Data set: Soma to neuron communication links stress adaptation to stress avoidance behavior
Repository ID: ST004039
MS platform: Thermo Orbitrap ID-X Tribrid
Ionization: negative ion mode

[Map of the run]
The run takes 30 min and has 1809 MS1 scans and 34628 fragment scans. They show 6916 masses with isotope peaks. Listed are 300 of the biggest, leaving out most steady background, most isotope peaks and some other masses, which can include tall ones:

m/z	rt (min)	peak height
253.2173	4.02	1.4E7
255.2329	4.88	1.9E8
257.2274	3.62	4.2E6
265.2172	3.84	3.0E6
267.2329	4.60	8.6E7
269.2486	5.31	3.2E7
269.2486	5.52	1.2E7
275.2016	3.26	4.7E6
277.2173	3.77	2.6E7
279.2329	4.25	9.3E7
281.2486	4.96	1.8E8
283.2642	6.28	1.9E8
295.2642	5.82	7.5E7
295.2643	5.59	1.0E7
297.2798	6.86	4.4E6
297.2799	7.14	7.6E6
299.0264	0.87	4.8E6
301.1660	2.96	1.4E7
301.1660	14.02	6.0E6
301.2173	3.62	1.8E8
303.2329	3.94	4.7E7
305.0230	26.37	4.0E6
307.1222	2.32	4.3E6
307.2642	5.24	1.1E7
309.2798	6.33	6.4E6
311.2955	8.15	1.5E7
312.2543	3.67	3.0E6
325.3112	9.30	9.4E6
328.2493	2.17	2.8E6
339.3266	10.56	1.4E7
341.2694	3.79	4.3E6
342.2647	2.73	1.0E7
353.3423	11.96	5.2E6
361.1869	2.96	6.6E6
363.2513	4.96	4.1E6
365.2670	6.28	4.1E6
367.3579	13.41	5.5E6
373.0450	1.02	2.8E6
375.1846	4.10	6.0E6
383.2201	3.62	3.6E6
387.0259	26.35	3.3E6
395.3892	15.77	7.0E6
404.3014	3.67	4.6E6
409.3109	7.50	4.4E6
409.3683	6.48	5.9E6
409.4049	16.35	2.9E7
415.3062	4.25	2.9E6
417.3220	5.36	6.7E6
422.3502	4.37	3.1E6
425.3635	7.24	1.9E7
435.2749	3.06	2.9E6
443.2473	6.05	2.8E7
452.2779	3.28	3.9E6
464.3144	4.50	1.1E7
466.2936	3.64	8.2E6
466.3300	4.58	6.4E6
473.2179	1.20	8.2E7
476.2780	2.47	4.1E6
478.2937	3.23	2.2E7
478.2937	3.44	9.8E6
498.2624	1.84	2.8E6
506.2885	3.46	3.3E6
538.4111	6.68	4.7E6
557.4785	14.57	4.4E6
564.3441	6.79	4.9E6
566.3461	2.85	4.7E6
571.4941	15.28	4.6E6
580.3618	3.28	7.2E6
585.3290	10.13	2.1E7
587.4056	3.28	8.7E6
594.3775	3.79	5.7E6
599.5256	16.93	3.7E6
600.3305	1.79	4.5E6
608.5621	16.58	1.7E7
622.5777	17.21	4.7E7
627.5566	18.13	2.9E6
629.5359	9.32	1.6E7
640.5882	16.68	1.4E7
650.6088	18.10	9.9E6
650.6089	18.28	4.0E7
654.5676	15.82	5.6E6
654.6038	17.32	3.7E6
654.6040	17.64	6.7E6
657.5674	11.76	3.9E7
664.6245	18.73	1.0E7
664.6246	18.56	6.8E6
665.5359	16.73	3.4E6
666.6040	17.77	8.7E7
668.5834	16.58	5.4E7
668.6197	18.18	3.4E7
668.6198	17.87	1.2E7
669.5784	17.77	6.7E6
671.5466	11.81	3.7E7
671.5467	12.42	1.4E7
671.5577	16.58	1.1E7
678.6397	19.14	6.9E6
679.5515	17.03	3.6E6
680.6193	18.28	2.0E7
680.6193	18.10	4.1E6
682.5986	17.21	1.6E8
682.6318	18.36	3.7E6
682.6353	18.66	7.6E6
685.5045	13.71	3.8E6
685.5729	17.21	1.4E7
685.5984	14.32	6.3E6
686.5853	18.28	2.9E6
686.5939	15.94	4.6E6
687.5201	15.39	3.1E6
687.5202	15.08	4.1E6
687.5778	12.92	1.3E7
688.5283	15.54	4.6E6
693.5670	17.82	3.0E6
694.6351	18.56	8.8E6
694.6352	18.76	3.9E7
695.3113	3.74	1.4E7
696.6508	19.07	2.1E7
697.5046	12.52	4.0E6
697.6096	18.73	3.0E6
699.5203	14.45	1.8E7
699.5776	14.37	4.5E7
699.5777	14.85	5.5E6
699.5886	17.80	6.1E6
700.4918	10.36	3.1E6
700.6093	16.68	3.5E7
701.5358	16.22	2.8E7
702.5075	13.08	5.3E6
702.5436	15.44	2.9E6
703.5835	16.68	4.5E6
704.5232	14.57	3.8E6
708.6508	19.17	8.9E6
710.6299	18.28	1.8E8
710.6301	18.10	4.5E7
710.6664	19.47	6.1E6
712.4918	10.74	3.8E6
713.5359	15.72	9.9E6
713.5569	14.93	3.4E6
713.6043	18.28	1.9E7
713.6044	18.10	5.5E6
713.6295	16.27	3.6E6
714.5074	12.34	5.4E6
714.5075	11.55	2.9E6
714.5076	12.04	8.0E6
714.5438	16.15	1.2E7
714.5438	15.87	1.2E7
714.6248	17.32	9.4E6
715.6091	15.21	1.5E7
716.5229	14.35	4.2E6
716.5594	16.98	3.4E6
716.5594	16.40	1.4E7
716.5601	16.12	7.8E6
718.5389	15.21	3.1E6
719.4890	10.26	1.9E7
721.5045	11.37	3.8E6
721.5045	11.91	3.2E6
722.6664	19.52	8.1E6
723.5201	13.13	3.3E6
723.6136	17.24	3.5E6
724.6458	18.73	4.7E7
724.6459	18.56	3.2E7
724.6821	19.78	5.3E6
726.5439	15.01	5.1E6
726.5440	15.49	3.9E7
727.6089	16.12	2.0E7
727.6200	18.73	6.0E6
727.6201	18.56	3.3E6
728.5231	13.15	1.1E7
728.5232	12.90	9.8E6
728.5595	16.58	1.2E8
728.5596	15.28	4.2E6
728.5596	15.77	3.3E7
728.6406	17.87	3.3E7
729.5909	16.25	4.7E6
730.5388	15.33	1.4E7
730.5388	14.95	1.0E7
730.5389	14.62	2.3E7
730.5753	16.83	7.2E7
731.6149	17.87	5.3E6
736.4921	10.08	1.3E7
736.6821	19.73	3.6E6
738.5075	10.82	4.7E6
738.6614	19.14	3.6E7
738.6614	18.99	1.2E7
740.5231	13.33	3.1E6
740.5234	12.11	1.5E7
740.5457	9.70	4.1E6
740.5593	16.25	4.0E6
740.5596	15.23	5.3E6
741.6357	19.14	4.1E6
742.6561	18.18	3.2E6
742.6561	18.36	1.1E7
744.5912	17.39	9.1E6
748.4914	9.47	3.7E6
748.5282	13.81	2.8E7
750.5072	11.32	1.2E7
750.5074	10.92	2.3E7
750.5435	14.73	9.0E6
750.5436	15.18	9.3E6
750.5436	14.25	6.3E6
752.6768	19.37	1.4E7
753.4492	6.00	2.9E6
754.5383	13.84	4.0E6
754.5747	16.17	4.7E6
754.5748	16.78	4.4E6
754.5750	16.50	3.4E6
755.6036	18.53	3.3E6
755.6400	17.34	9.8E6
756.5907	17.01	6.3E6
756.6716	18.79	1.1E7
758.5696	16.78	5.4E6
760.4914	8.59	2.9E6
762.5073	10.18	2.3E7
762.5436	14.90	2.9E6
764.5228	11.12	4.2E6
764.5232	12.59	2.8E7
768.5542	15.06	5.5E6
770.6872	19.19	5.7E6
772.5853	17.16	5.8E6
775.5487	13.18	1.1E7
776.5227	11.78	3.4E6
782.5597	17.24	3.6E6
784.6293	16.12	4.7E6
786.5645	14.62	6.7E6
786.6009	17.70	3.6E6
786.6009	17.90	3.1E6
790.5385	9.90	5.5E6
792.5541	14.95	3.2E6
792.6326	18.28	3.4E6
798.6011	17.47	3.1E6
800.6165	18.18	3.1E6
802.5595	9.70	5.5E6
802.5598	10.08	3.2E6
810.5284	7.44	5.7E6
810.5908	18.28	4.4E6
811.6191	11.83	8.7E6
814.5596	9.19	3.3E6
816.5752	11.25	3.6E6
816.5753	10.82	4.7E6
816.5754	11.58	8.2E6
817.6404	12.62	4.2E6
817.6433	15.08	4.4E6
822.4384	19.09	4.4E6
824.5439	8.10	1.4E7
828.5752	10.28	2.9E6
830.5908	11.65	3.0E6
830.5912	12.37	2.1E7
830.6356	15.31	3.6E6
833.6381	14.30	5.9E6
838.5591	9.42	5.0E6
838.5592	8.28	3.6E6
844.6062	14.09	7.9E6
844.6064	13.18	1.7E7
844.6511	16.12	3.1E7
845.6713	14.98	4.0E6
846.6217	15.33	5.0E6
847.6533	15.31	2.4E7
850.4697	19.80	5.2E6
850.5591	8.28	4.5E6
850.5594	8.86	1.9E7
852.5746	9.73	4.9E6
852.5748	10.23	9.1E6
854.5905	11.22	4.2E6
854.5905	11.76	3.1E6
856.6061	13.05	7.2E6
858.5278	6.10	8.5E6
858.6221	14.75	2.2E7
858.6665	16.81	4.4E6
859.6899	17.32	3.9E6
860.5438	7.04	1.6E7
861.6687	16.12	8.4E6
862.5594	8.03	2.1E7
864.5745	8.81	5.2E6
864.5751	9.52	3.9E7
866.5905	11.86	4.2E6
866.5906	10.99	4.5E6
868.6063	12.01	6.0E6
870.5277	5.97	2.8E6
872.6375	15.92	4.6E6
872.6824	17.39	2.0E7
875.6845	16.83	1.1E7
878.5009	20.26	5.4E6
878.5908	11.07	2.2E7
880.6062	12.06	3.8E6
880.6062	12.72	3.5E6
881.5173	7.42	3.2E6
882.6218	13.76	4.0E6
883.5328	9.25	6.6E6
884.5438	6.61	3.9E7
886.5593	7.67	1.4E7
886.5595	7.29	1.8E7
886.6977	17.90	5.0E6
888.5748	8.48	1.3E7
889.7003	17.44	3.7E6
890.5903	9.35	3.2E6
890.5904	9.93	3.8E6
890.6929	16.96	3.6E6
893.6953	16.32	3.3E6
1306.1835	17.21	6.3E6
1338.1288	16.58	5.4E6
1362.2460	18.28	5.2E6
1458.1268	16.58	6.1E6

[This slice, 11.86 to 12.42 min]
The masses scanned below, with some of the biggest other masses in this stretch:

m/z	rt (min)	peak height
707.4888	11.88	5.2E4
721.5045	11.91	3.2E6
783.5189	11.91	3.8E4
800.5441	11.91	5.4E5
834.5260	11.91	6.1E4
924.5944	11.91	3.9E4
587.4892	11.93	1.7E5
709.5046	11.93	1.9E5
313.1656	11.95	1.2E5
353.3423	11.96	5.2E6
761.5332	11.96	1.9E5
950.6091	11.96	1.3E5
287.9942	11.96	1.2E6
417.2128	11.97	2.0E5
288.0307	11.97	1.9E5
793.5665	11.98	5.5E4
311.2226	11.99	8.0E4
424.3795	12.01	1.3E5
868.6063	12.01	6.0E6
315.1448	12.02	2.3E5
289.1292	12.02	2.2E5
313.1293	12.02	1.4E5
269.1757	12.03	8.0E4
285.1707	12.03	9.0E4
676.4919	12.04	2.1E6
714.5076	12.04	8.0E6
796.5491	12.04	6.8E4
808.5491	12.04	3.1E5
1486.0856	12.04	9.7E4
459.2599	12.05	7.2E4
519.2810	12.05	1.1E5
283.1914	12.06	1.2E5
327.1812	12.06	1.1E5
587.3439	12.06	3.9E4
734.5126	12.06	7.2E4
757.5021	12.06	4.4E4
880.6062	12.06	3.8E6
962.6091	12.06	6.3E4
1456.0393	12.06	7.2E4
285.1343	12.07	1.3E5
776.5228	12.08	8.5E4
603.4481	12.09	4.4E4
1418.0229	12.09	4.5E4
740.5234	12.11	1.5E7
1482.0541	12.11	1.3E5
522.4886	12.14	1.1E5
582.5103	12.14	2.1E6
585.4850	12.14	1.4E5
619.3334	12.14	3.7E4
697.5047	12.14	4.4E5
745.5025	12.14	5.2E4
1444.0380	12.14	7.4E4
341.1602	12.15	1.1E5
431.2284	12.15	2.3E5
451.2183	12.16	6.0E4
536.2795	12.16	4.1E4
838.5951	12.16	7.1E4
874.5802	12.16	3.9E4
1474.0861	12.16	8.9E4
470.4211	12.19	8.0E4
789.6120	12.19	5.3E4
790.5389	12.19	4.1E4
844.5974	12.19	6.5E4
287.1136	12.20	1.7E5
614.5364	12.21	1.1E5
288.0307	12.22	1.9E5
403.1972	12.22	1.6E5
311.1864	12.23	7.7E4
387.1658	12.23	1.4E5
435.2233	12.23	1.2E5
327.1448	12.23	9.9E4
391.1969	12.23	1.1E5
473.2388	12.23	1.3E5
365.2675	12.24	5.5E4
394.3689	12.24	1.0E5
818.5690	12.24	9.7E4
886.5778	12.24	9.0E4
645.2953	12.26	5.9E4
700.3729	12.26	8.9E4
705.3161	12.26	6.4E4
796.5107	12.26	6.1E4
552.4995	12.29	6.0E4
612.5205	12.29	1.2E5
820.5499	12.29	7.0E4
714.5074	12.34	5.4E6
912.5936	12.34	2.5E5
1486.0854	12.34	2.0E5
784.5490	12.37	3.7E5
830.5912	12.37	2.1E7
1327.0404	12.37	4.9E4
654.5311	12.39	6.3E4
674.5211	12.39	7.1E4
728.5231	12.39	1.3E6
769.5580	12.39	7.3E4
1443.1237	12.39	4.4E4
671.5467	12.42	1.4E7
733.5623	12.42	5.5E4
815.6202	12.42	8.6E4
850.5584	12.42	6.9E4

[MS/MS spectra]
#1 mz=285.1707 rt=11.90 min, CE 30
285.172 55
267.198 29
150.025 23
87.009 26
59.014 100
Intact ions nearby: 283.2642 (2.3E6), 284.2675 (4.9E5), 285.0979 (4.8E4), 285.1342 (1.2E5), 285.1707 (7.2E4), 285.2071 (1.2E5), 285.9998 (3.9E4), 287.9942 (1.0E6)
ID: Ion formula probably C15H25O5-. (p = 0.62) The spectrum may be mixed.
Assigned peaks:
- 59.014 C2H3O2-
- 87.009 C3H3O3-
- 285.172 C15H25O5- (precursor)

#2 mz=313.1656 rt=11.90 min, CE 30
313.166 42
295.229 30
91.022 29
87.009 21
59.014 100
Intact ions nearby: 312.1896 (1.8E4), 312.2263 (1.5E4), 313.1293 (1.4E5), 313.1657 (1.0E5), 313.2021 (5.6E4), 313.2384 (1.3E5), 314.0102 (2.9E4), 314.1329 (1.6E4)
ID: Ion formula probably C16H25O6-. A better scan would help confirm this. (p = 0.84) The spectrum may be mixed.
Assigned peaks:
- 59.014 C2H3O2-
- 87.009 C3H3O3-
- 313.166 C16H25O6- (precursor)

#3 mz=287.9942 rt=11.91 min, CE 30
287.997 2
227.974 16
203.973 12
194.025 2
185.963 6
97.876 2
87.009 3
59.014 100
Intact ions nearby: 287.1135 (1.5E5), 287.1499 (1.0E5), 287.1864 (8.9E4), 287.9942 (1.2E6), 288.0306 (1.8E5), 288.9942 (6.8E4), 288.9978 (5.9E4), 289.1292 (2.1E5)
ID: Losses from the precursor: C2H4O2 to 227.974. Tentative formulas, best first: C8H8N3O5P2-, score 0.55; C6H11NO8PS-, score 0.17. Top candidate: [M-H]- of C8H9N3O5P2. Assuming C8H8N3O5P2-: peaks explained: 227.974 C6H4N3O3P2-, 203.973 C4H4N3O3P2-, 59.014 C2H3O2-.

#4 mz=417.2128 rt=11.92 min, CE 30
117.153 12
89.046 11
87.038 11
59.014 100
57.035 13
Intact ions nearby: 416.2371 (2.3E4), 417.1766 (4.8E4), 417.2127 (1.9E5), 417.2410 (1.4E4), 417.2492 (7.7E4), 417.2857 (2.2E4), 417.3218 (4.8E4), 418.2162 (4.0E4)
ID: Ion formula probably C20H33O9-. (p = 0.75) The spectrum may be mixed.
Assigned peaks:
- 57.035 C3H5O-
- 59.014 C2H3O2-

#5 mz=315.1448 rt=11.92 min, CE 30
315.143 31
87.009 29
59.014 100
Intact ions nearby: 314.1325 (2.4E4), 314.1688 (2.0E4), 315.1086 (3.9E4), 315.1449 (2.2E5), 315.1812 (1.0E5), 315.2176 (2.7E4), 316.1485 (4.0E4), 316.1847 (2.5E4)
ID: Ion formula probably C15H23O7-. (p = 0.68).
Assigned peaks:
- 59.014 C2H3O2-
- 87.009 C3H3O3-
- 315.143 C15H23O7- (precursor)

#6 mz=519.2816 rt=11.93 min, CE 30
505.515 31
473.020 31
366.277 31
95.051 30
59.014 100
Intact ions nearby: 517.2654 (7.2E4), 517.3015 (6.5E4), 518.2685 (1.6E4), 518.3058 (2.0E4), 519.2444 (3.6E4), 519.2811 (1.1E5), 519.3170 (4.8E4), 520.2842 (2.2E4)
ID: Ion formula probably C25H43O11-. A better scan would help confirm this. (p = 0.73).
Assigned peaks:
- 59.014 C2H3O2-
- 366.277 C22H38O4-•

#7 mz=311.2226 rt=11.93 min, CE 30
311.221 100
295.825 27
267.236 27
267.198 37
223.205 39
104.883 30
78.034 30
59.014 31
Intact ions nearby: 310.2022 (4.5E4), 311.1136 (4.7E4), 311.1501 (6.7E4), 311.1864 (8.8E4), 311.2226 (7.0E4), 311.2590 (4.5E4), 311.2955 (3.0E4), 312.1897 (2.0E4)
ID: Ion formula probably C18H31O4-. The spectrum may be mixed.

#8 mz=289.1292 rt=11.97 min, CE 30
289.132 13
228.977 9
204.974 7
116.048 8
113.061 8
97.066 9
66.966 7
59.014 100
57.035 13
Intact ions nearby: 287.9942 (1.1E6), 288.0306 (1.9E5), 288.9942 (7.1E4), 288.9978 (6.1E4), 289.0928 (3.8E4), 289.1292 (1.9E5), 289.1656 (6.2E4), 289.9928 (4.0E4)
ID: Ion formula probably C13H21O7-. (p = 0.80) The spectrum may be mixed.
Assigned peaks:
- 57.035 C3H5O-
- 59.014 C2H3O2-
- 97.066 C6H9O-
- 113.061 C6H9O2-
- 289.132 C13H21O7- (precursor)

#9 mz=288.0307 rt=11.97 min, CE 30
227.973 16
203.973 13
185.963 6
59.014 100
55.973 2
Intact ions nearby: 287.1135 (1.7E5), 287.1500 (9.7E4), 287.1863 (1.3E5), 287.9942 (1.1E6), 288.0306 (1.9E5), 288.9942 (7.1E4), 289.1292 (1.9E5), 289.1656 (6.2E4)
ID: Tentative formulas, best first: C7H15NO7PS-, score 0.09. The spectrum may be mixed.

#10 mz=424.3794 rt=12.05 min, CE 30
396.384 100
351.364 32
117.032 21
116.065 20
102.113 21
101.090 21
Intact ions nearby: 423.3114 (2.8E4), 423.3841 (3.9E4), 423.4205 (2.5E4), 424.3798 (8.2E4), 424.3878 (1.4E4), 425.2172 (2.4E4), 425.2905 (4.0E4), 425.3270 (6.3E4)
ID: Ion formula probably C26H50NO3-.

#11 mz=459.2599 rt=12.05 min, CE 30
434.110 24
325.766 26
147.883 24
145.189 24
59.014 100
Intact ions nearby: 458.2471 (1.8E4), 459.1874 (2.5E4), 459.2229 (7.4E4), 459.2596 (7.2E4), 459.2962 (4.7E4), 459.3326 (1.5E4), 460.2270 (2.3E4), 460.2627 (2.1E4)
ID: Composition C23H39O9-; not identified further. A better scan would help confirm this. (p = 0.92) The spectrum may be mixed.
Assigned peaks:
- 59.014 C2H3O2-

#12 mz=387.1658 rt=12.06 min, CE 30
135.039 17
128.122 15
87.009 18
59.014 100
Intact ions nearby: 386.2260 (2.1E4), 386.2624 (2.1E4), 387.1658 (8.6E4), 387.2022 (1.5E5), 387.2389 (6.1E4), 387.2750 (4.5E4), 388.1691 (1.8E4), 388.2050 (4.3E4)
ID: Ion formula probably C18H27O9-. (p = 0.85) The spectrum may be mixed.
Assigned peaks:
- 59.014 C2H3O2-
- 87.009 C3H3O3-

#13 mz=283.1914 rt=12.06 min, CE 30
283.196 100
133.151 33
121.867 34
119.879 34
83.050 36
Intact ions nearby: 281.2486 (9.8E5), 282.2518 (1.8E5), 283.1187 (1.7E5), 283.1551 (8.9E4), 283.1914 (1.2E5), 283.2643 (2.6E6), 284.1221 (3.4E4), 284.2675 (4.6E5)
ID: Ion formula probably C16H27O4-. The spectrum may be mixed.

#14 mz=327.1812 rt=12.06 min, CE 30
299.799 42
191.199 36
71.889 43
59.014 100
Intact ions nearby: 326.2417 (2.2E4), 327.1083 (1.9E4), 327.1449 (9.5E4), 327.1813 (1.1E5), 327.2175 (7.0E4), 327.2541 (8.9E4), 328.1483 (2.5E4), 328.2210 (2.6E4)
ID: Ion formula probably C17H27O6-. The spectrum may be mixed.

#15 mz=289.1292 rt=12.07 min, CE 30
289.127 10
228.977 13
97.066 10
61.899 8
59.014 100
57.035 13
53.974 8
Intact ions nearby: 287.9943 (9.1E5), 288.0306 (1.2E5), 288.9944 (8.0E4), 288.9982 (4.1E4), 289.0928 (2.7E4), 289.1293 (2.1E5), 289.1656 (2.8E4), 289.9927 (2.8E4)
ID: Ion formula probably C13H21O7-. (p = 0.77).
Assigned peaks:
- 57.035 C3H5O-
- 59.014 C2H3O2-
- 97.066 C6H9O-
- 289.127 C13H21O7- (precursor)

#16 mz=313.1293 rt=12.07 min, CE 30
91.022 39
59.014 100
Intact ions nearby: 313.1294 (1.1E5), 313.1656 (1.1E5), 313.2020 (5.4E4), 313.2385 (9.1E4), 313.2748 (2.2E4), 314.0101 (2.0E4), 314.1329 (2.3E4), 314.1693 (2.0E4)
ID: Ion formula probably C15H21O7-. A better scan would help confirm this. (p = 0.83) The spectrum may be mixed.
Assigned peaks:
- 59.014 C2H3O2-

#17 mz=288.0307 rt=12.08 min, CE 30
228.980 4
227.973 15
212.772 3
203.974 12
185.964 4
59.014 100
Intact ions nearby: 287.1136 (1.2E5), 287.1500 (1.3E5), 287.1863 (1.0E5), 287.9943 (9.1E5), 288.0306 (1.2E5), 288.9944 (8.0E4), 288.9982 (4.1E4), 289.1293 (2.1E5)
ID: Tentative formulas, best first: C11H12Cl2N3O2-, score 0.15. The spectrum may be mixed.

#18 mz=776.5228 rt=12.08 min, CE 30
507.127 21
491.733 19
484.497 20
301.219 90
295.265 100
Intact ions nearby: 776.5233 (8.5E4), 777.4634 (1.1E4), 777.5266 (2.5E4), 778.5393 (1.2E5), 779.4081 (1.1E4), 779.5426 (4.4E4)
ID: Ion formula probably C44H75NO8P-.

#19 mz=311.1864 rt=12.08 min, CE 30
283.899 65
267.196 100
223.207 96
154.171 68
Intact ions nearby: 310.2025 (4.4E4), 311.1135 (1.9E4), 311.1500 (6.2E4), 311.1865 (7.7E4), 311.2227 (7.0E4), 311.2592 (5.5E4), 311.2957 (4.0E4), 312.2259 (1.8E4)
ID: Likely formula C17H28O5 ([M-H]-, ion C17H27O5-). (p = 0.84) The spectrum may be mixed.
Assigned peaks:
- 223.207 C15H27O- loss of C2O4
- 267.196 C16H27O3- loss of CO2
Candidates for C17H28O5 [M-H]-, with the chance of each:
- 45% COC(C)(C)CCCC(C)CC=C(C(=O)O)C(C)=CC(=O)O
- 55% none of these

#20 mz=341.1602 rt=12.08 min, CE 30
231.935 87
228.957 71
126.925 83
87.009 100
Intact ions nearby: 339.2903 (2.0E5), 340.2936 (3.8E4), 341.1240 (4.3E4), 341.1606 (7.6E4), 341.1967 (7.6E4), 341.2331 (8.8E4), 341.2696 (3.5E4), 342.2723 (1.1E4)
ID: Ion formula probably C17H25O7-. The spectrum may be mixed.

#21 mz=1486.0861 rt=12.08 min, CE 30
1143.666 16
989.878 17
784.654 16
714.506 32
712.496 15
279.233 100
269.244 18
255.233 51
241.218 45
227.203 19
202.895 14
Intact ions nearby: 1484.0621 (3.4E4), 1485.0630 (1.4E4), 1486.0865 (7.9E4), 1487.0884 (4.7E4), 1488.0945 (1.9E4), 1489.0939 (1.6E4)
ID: Ion formula probably C82H155N2O16P2-. Another ion of the same compound would help confirm this.

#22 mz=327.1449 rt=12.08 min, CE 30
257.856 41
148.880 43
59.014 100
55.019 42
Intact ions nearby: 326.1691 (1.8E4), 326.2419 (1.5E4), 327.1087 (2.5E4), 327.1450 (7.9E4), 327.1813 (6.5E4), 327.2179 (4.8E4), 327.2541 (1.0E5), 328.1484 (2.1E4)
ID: Ion formula probably C16H23O7-. (p = 0.77) The spectrum may be mixed.
Assigned peaks:
- 55.019 C3H3O-
- 59.014 C2H3O2-

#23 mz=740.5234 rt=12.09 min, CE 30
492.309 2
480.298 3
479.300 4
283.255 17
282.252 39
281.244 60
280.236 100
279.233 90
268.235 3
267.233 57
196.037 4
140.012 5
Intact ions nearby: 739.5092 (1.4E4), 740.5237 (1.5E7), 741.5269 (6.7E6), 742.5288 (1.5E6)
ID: Composition C41H75NO8P-; not identified further. Some main peaks are unassigned, so the spectrum may be mixed.

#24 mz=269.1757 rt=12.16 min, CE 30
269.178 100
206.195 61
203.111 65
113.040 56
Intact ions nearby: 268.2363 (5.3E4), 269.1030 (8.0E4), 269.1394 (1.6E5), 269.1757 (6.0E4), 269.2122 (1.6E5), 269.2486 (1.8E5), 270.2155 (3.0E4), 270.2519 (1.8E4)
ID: Ion formula probably C15H25O4-. A better scan would help confirm this. The spectrum may be mixed.

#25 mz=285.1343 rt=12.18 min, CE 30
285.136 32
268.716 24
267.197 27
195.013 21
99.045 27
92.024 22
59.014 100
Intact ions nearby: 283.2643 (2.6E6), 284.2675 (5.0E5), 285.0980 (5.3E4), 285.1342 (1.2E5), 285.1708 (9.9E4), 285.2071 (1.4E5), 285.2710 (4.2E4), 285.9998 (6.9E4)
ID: Ion formula probably C14H21O6-. (p = 0.65) The spectrum may be mixed.
Assigned peaks:
- 59.014 C2H3O2-
- 99.045 C5H7O2-
- 285.136 C14H21O6- (precursor)

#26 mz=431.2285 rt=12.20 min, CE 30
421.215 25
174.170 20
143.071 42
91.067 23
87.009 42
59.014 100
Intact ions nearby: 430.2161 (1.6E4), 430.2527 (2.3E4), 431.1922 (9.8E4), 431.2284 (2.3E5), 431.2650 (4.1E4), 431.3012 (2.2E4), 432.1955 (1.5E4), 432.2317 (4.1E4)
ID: Ion formula probably C21H35O9-. (p = 0.68).
Assigned peaks:
- 59.014 C2H3O2-
- 87.009 C3H3O3-
- 143.071 C7H11O3-

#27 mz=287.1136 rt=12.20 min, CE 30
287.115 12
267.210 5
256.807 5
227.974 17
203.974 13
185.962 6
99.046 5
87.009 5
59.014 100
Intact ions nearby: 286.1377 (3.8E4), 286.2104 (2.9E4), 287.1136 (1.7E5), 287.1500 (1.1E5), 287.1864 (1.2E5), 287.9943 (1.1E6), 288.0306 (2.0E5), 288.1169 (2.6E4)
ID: Ion formula probably C13H19O7-. (p = 0.56) The spectrum may be mixed.
Assigned peaks:
- 59.014 C2H3O2-
- 87.009 C3H3O3-
- 99.046 C5H7O2-
- 287.115 C13H19O7- (precursor)

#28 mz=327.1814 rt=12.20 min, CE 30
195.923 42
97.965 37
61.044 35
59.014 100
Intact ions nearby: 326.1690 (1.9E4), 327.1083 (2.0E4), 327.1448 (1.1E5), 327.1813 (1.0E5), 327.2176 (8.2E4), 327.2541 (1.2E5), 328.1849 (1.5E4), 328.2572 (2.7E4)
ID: Composition C17H27O6-; not identified further. A better scan would help confirm this. The spectrum may be mixed.

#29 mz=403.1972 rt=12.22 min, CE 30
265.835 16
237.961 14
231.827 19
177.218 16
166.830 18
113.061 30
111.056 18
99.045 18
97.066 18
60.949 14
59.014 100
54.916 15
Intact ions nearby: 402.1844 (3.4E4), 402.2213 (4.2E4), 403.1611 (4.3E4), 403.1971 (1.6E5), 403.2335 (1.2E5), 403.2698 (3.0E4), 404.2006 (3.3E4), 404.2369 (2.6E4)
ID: Composition C19H31O9-; not identified further. A better scan would help confirm this. (p = 0.98) The spectrum may be mixed.
Assigned peaks:
- 59.014 C2H3O2-
- 97.066 C6H9O-
- 99.045 C5H7O2-
- 113.061 C6H9O2-

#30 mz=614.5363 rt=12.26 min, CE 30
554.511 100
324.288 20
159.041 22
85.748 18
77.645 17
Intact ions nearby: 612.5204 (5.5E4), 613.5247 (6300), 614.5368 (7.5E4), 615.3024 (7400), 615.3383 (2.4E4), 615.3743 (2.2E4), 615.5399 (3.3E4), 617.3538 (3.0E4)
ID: Ion formula probably C36H72NO6-.

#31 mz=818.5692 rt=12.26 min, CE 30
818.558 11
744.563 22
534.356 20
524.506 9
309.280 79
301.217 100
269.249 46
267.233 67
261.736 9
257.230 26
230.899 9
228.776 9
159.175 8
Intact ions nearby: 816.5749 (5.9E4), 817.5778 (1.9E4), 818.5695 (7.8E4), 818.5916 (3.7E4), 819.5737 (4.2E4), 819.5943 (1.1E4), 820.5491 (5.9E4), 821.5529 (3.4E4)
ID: Likely formula C47H82NO8P ([M-H]-, ion C47H81NO8P-). (p = 1.00). Likely class: Glycerophospholipids.
Assigned peaks:
- 159.175 C10H23O-
- 267.233 C17H31O2-
- 269.249 C17H33O2-
- 301.217 C20H29O2-
- 309.280 C20H37O2-
- 524.506 C33H66NO3-
- 534.356 C27H53NO7P-
Candidates for C47H82NO8P [M-H]-, with the chance of each:
- 44% CCC=CCC=CCC=CCC=CCC=CCCCC(=O)OC(COC(=O)CCCCCCCCCC=CCCCCCCCC)COP(=O)(O)OCCN(C)C
- 56% none of these

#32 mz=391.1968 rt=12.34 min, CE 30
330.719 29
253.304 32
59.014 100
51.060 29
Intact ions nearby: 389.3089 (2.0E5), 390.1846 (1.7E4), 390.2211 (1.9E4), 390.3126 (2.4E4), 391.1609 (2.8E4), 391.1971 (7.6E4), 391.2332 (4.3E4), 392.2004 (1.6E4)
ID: Ion formula probably C18H31O9-. (p = 0.66).
Assigned peaks:
- 59.014 C2H3O2-

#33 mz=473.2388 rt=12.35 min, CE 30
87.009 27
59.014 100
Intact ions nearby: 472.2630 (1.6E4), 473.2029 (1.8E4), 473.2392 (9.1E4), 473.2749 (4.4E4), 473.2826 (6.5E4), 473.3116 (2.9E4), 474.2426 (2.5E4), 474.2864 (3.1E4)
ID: Ion formula probably C23H37O10-. A better scan would help confirm this. (p = 0.69) The spectrum may be mixed.
Assigned peaks:
- 59.014 C2H3O2-
- 87.009 C3H3O3-

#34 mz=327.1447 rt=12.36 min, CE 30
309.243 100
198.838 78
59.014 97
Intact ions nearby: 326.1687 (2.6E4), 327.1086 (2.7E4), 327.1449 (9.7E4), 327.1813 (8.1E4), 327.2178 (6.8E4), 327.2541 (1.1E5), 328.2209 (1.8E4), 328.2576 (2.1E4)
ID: Ion formula probably C16H23O7-. A better scan would help confirm this. The spectrum may be mixed.

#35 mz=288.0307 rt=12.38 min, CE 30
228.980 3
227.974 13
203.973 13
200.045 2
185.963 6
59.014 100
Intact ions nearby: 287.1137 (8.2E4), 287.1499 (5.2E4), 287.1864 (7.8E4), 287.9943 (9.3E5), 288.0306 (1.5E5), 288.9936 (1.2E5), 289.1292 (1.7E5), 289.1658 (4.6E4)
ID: Tentative formulas, best first: C11H12Cl2N3O2-, score 0.18. The spectrum may be mixed.

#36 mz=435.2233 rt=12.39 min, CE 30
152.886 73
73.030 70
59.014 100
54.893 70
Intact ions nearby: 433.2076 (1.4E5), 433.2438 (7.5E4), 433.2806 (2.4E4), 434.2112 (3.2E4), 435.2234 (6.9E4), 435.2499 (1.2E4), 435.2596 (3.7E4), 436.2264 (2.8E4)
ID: Composition C20H35O10-; not identified further. (p = 0.93).
Assigned peaks:
- 59.014 C2H3O2-
- 73.030 C3H5O2-

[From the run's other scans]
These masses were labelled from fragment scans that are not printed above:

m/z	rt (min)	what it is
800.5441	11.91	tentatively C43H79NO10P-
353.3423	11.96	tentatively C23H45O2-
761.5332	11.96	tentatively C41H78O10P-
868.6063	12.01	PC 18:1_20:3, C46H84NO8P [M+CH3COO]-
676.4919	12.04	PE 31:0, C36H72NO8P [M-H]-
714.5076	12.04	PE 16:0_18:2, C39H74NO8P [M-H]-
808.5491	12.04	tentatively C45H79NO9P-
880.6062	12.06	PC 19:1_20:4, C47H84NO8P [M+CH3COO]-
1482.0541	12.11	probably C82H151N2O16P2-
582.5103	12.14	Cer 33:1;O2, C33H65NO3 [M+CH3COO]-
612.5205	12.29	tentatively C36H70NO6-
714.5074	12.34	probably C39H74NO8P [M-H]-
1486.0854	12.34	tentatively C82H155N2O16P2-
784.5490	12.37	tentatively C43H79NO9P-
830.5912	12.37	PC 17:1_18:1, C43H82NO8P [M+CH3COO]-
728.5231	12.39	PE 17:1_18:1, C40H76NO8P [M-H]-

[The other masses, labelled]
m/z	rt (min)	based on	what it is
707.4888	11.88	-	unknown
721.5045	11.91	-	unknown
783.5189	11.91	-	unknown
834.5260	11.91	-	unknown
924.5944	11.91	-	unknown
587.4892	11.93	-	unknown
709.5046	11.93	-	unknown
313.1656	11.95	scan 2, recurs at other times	tentatively C16H25O6- (the spectrum may be mixed) (perhaps background, or a peak's tail)
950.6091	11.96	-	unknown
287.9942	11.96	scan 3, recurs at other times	unknown (perhaps background, or a peak's tail)
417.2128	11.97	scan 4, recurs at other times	tentatively C20H33O9- (the spectrum may be mixed) (perhaps background, or a peak's tail)
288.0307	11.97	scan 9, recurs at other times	unknown (perhaps background, or a peak's tail)
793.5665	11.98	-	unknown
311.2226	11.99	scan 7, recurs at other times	tentatively C18H31O4- (the spectrum may be mixed) (perhaps background, or a peak's tail)
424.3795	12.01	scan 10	tentatively C26H50NO3-
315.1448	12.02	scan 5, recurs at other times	tentatively C15H23O7- (perhaps background, or a peak's tail)
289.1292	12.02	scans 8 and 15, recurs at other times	tentatively C13H21O7- (the spectrum may be mixed) (perhaps background, or a peak's tail)
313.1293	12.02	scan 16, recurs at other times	tentatively C15H21O7- (the spectrum may be mixed) (perhaps background, or a peak's tail)
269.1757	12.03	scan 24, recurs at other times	tentatively C15H25O4- (the spectrum may be mixed) (perhaps background, or a peak's tail)
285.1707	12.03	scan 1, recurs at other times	tentatively C15H25O5- (the spectrum may be mixed) (perhaps background, or a peak's tail)
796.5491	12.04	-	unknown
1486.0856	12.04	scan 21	tentatively C82H155N2O16P2-
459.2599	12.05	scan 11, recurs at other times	probably C23H39O9- (the spectrum may be mixed) (perhaps background, or a peak's tail)
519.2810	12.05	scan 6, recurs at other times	tentatively C25H43O11- (perhaps background, or a peak's tail)
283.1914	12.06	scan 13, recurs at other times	tentatively C16H27O4- (the spectrum may be mixed) (perhaps background, or a peak's tail)
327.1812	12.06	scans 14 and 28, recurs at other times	tentatively C17H27O6- (the spectrum may be mixed) (perhaps background, or a peak's tail)
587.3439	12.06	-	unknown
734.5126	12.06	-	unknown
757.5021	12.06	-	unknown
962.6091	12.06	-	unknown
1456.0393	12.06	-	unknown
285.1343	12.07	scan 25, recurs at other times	tentatively C14H21O6- (the spectrum may be mixed) (perhaps background, or a peak's tail)
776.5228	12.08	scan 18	tentatively C44H75NO8P-
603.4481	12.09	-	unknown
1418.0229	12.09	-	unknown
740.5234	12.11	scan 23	probably C41H75NO8P- (the spectrum may be mixed)
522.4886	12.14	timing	probably [M-H]- of the molecule that gives 582.5103 (Cer 33:1;O2)
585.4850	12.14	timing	probably [M+NO3]- of the molecule that gives 582.5103 (Cer 33:1;O2)
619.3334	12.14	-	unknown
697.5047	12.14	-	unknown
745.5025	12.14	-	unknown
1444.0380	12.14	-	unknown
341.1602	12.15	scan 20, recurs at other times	tentatively C17H25O7- (the spectrum may be mixed) (perhaps background, or a peak's tail)
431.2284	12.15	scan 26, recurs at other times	tentatively C21H35O9- (perhaps background, or a peak's tail)
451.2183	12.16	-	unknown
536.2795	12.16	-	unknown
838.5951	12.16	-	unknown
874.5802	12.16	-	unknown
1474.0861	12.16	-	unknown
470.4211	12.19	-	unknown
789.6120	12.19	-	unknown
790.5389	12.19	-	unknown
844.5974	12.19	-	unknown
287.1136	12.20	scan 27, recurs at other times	tentatively C13H19O7- (the spectrum may be mixed) (perhaps background, or a peak's tail)
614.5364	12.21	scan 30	tentatively C36H72NO6-
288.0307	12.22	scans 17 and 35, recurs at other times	unknown (perhaps background, or a peak's tail)
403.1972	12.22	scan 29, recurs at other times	probably C19H31O9- (the spectrum may be mixed) (perhaps background, or a peak's tail)
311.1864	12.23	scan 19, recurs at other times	probably C17H28O5 [M-H]- (the spectrum may be mixed) (perhaps background, or a peak's tail)
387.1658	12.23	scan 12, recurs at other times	tentatively C18H27O9- (the spectrum may be mixed) (perhaps background, or a peak's tail)
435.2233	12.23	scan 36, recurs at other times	C20H35O10- (perhaps background, or a peak's tail)
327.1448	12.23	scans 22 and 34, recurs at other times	tentatively C16H23O7- (the spectrum may be mixed) (perhaps background, or a peak's tail)
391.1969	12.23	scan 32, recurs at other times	tentatively C18H31O9- (perhaps background, or a peak's tail)
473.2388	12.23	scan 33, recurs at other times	tentatively C23H37O10- (the spectrum may be mixed) (perhaps background, or a peak's tail)
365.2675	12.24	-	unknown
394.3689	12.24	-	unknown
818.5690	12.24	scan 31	probably C47H82NO8P [M-H]-
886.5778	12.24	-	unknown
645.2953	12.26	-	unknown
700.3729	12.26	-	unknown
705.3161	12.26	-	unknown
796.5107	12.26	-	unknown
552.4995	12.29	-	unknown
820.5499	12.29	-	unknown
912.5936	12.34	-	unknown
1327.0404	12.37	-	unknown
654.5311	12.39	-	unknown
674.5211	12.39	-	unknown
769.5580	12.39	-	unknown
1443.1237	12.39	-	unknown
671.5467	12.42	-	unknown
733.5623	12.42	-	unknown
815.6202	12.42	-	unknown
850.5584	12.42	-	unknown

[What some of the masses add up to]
- At 12.14 min, 3 masses probably come from one molecule, Cer 33:1;O2 (C33H65NO3): 582.5103 [M+CH3COO]-, 522.4886 [M-H]- and 585.4850 [M+NO3]-.